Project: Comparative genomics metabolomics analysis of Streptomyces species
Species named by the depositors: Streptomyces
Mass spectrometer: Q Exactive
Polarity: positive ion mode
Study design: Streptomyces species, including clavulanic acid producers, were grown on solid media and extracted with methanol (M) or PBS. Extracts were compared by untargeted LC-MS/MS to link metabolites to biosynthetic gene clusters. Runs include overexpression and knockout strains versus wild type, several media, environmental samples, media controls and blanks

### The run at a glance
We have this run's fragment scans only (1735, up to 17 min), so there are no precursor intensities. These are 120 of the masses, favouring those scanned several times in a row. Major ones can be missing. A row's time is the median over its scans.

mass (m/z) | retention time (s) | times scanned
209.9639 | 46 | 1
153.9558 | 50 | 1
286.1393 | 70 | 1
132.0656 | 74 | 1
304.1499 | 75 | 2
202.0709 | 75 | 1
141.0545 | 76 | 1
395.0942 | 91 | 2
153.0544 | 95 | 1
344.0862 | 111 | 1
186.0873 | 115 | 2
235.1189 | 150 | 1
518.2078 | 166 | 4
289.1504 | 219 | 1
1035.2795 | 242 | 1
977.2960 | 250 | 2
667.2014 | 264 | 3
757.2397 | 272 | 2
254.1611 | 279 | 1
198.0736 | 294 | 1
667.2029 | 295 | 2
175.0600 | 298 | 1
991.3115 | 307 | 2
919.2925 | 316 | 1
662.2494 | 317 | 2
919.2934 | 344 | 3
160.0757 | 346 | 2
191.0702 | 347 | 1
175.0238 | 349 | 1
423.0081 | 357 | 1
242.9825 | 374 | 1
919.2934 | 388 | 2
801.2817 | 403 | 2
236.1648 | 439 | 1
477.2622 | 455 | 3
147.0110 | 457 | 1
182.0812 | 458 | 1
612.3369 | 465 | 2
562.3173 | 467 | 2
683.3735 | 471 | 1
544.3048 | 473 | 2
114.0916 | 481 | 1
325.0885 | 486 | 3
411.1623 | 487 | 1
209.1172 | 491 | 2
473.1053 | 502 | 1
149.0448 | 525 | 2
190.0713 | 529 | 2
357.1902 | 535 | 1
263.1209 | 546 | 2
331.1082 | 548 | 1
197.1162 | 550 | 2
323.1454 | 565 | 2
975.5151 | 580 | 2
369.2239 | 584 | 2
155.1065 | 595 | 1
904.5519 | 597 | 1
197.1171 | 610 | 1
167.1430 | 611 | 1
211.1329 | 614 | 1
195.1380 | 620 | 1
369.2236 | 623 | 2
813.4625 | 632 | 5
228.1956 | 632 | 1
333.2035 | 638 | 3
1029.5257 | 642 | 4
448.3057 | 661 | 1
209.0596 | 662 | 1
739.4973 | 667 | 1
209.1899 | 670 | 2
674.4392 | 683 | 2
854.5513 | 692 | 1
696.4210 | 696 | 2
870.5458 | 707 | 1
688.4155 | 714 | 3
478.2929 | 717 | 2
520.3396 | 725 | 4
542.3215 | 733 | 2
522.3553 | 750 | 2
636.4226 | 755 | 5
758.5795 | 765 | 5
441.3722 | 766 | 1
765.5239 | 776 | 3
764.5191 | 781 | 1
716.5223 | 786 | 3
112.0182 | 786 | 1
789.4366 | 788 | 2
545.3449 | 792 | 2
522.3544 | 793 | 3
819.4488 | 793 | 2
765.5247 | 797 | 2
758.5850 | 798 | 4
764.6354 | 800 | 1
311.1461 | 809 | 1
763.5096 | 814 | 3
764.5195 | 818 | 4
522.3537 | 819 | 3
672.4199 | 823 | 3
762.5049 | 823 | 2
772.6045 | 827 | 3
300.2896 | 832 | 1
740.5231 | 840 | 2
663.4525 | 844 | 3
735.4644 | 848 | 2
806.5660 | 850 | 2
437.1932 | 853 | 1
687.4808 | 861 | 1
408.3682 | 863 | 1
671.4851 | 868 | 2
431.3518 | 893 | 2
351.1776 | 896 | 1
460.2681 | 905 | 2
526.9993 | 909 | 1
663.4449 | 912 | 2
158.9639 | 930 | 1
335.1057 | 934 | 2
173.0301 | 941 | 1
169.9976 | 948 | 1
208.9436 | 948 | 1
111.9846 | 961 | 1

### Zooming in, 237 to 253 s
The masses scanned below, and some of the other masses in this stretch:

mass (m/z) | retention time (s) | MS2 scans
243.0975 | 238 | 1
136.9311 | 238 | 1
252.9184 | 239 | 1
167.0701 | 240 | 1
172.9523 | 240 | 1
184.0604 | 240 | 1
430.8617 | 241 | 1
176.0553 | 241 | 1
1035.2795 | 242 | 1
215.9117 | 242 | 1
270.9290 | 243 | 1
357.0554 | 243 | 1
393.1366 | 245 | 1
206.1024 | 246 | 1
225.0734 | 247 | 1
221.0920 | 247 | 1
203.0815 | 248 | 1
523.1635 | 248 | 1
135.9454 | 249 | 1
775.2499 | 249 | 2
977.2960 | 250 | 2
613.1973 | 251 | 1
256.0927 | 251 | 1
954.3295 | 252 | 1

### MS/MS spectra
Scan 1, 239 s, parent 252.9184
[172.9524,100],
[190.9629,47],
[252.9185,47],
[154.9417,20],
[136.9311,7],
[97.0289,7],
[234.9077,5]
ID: Likely inorganic or metal-containing ion.

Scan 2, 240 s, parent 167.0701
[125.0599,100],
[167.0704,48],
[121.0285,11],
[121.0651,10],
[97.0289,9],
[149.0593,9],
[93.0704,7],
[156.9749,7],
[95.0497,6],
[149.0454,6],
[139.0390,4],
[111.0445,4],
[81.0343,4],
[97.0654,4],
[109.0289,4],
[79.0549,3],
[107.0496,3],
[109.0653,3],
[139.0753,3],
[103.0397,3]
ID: The ion is C9H11O3+.
Peak formulas, by exact mass:
167.0704 precursor
149.0593 C9H9O2+ (loss of H2O)
139.0390 C7H7O3+ (loss of C2H4)
125.0599 C7H9O2+ (loss of C2H2O)
121.0651 C8H9O+ (loss of CH2O2)
121.0285 C7H5O2+ (loss of C2H6O)
97.0289 C5H5O2+ (loss of C4H6O)
95.0497 C6H7O+ (loss of C3H4O2)
93.0704 C7H9+ (loss of C2H2O3)

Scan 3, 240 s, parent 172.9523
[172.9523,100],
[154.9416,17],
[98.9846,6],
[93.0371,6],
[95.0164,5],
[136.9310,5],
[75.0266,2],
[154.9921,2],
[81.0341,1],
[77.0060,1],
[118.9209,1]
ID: Reads as iron adduct ion (FeC2H3N3O3+).

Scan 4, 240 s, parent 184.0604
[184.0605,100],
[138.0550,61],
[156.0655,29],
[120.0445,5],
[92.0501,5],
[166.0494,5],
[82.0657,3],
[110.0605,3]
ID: Ion C8H10NO4+, likely [M+H]+ of C8H9NO4; structure open.
Peak formulas, by exact mass:
184.0605 precursor
156.0655 C7H10NO3+ (loss of CO)
138.0550 C7H8NO2+ (loss of CH2O2)
120.0445 C7H6NO+ (loss of CH2O2 + H2O)
110.0605 C6H8NO+ (loss of C2H2O3)
92.0501 C6H6N+ (loss of C2H4O4)
82.0657 C5H8N+

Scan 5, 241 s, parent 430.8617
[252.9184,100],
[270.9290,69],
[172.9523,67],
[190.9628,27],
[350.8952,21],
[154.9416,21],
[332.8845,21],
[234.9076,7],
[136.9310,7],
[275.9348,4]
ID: Likely inorganic or metal-containing ion.

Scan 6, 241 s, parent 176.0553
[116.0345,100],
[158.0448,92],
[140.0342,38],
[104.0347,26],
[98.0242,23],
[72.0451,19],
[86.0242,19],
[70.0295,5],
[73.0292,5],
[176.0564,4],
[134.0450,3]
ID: The ion is C6H10NO5+. Class: Carboxylic acids and derivatives.
Peak formulas, by exact mass:
176.0564 precursor
158.0448 C6H8NO4+ (loss of H2O)
140.0342 C6H6NO3+ (loss of 2 H2O)
116.0345 C4H6NO3+ (loss of C2H4O2)
104.0347 C3H6NO3+ (loss of C3H4O2)
98.0242 C4H4NO2+ (loss of C2H6O3)
86.0242 C3H4NO2+ (loss of C3H6O3)
73.0292 C3H5O2+
72.0451 C3H6NO+
70.0295 C3H4NO+

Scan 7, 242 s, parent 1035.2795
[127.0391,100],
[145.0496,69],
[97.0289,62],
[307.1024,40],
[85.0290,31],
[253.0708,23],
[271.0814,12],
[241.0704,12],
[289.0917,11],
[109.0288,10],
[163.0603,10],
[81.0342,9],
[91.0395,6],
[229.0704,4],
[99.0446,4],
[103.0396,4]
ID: By mass alone: 127.0391 C6H7O3+, 109.0288 C6H5O2+, 97.0289 C5H5O2+, 91.0395 C3H7O3+, 85.0290 C4H5O2+, 81.0342 C5H5O+.

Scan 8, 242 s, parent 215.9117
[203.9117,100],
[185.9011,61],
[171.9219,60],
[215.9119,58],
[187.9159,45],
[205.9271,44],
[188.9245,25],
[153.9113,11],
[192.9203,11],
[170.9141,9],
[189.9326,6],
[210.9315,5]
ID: Likely inorganic or metal-containing ion.

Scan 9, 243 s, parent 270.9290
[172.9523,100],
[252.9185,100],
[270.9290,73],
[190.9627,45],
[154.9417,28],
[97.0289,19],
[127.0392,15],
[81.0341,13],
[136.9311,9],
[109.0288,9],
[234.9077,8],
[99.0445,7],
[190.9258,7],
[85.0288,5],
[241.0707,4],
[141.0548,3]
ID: Likely inorganic or metal-containing ion.

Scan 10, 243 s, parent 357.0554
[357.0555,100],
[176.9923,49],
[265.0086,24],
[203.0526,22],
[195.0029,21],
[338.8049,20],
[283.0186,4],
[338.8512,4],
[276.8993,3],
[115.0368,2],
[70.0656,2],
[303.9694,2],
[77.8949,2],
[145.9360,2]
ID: Ion C9H19NaO11P+, likely [M+Na]+ of C9H19O11P; structure open.
Peak formulas, by exact mass:
357.0555 precursor
265.0086 C6H11NaO8P+ (loss of C3H8O3)
203.0526 C6H12NaO6+
195.0029 C3H9NaO6P+
176.9923 C3H7NaO5P+
115.0368 C3H8NaO3+
Ranked candidates for C9H19O11P [M+Na]+:
Glycerylphosphoinositol, O=P(O)(OCC(O)CO)OC1C(O)C(O)C(O)C(O)C1O, p=0.40
O=P(O)(OC(CO)CO)OC1C(O)C(O)C(O)C(O)C1O (in silico), p=0.05
O=P(O)(OCC(O)CO)OC1OC(CO)C(O)C(O)C1O, p=0.04
something else, p=0.51

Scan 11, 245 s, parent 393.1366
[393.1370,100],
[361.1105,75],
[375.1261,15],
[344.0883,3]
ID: The ion is C14H26NaO11+.

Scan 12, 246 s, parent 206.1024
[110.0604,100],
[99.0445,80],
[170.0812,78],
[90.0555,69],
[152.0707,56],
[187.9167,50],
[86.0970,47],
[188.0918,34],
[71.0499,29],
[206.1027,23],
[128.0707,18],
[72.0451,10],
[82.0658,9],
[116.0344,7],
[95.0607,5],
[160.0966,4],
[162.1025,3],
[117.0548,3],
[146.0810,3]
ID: The ion is C8H16NO5+. Another ion of the same compound would help confirm this.
Peak formulas, by exact mass:
206.1027 precursor
188.0918 C8H14NO4+ (loss of H2O)
170.0812 C8H12NO3+ (loss of 2 H2O)
160.0966 C7H14NO3+ (loss of CH2O2)
152.0707 C8H10NO2+ (loss of 3 H2O)
128.0707 C6H10NO2+ (loss of C2H6O3)
116.0344 C4H6NO3+ (loss of C4H10O2)
110.0604 C6H8NO+
99.0445 C5H7O2+
90.0555 C3H8NO2+
86.0970 C5H12N+
82.0658 C5H8N+
72.0451 C3H6NO+
71.0499 C4H7O+

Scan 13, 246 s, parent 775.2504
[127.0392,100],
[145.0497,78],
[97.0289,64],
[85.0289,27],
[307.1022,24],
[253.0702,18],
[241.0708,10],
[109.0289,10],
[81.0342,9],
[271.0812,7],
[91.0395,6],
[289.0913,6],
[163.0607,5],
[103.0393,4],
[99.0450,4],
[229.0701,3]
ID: Tentative composition C30H47O23+.
Peak formulas, by exact mass:
271.0812 C12H15O7+
241.0708 C11H13O6+
163.0607 C6H11O5+
145.0497 C6H9O4+
127.0392 C6H7O3+
109.0289 C6H5O2+
103.0393 C4H7O3+
97.0289 C5H5O2+
91.0395 C3H7O3+
85.0289 C4H5O2+
81.0342 C5H5O+
Ranked candidates:
OCC1OC(OC2C3COC2C(O)C(OC2C(O)C(CO)OC(OC4C5COC4C(O)C(O)O5)C2O)O3)C(O)C(OC2OC3COC(C3O)C2O)C1O as [M+H]+, p=0.18
OCC1OC(OC2C3COC2C(O)C(OC2C(O)C(CO)OC(OC4C5COC4C(O)C(OC4C(O)C(O)OC(CO)C4O)O5)C2O)O3)C(O)C(O)C1O as [M+H-H2O]+, p=0.05
something else, p=0.77

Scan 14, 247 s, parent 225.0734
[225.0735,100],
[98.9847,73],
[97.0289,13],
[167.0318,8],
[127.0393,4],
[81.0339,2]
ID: Tentative composition C9H14NaO5+.
Peak formulas, by exact mass:
225.0735 precursor
167.0318 C6H8NaO4+ (loss of C3H6O)
127.0393 C6H7O3+ (loss of C3H7NaO2)
97.0289 C5H5O2+

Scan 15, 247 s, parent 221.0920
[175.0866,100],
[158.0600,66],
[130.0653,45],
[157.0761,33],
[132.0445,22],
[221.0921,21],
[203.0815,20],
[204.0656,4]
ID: Ion C11H13N2O3+, likely [M+H]+ of C11H12N2O3; structure open. Class: Indoles and derivatives.
Peak formulas, by exact mass:
221.0921 precursor
203.0815 C11H11N2O2+ (loss of H2O)
175.0866 C10H11N2O+ (loss of CH2O2)
158.0600 C10H8NO+ (loss of CH5NO2)
157.0761 C10H9N2+ (loss of CH2O2 + H2O)
132.0445 C8H6NO+ (loss of C3H7NO2)
130.0653 C9H8N+ (loss of C2H5NO3)
Ranked candidates for C11H12N2O3 [M+H]+:
Oxindolylalanine, NC(CC1C(=O)Nc2ccccc21)C(=O)O, p=0.38
O=C(O)C1CC2c3ccccc3NOC2N1, p=0.04
2-(3-amino-2-oxo-3,4-dihydro-1H-quinolin-4-yl)acetic acid, NC1C(=O)Nc2ccccc2C1CC(=O)O, p=0.04
O=C(O)C1CC2(O)c3ccccc3NC2N1, p=0.03
something else, p=0.51

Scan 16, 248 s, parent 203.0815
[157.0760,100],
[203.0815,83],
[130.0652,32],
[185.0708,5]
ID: Comes out with scan 15, and the two masses fit one molecule, C11H12N2O3, as [M+H]+ there and [M+H-H2O]+ here. That would make the ion C11H11N2O2+.
Peak formulas, by exact mass:
203.0815 precursor
185.0708 C11H9N2O+ (loss of H2O)
157.0760 C10H9N2+ (loss of CH2O2)
130.0652 C9H8N+ (loss of C2H3NO2)
Ranked candidates for C11H10N2O2 [M+H]+:
Imino-tryptophan, N=C(Cc1c[nH]c2ccccc12)C(=O)O, p=0.11
something else, p=0.89

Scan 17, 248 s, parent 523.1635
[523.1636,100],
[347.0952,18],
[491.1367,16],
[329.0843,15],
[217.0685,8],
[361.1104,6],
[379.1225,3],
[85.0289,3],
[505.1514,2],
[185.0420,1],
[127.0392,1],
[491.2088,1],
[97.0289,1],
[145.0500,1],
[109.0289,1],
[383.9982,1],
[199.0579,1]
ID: By mass alone: 127.0392 C6H7O3+, 85.0289 C4H5O2+.

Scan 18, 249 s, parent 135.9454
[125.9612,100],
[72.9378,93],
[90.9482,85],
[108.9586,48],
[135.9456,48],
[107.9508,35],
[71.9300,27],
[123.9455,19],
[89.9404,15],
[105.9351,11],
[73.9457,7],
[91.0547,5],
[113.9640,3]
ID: Likely inorganic or metal-containing ion.

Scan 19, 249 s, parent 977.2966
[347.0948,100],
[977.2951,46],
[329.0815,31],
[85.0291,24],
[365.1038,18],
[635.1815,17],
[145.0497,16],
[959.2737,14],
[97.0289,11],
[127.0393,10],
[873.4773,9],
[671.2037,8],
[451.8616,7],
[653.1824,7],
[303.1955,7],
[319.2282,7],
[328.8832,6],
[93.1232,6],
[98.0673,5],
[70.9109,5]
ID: By mass alone: 127.0393 C6H7O3+, 97.0289 C5H5O2+, 85.0291 C4H5O2+.

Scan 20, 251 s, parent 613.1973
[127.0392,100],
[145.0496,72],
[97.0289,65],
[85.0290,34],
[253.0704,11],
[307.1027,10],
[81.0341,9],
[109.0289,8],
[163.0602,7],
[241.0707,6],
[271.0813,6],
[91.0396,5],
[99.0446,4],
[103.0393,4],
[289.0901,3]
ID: Tentative composition C24H37O18+.
Peak formulas, by exact mass:
307.1027 C12H19O9+
271.0813 C12H15O7+
241.0707 C11H13O6+
163.0602 C6H11O5+
145.0496 C6H9O4+
127.0392 C6H7O3+
109.0289 C6H5O2+
99.0446 C5H7O2+
97.0289 C5H5O2+
91.0396 C3H7O3+
85.0290 C4H5O2+
81.0341 C5H5O+

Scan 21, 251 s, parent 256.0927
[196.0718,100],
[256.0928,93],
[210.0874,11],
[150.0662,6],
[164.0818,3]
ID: The ion is C10H14N3O5+.
Peak formulas, by exact mass:
256.0928 precursor
210.0874 C9H12N3O3+ (loss of CH2O2)
196.0718 C8H10N3O3+ (loss of C2H4O2)
150.0662 C7H8N3O+

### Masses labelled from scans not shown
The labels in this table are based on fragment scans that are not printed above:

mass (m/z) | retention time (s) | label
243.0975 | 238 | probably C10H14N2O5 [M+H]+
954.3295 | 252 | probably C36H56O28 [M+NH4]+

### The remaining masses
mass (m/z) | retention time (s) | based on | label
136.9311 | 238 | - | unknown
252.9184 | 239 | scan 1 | probably an inorganic or metal-containing ion
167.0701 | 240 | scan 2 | C9H11O3+
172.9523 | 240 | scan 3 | probably an iron adduct ion
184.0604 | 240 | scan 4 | probably C8H9NO4 [M+H]+
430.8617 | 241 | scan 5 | probably an inorganic or metal-containing ion
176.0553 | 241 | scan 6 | C6H10NO5+
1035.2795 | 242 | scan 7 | unknown
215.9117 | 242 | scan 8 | probably an inorganic or metal-containing ion
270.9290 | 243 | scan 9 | probably an inorganic or metal-containing ion
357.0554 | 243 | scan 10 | probably C9H19O11P [M+Na]+
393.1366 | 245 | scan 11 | probably C14H26NaO11+
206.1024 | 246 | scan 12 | probably C8H16NO5+
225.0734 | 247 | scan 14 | tentatively C9H14NaO5+
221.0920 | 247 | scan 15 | probably C11H12N2O3 [M+H]+
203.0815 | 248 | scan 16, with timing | probably [M+H-H2O]+ of the molecule that gives 221.0920 (C11H12N2O3)
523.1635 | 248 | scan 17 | unknown
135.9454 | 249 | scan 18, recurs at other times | probably an inorganic or metal-containing ion (perhaps background, or a peak's tail)
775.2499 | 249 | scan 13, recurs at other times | tentatively C30H47O23+ (perhaps background, or a peak's tail)
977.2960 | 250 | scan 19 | unknown
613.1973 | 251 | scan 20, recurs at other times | tentatively C24H37O18+ (perhaps background, or a peak's tail)
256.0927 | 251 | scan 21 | C10H14N3O5+

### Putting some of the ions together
- At 247 s, 2 masses probably come from one molecule, C11H12N2O3: 221.0920 [M+H]+ and 203.0815 [M+H-H2O]+.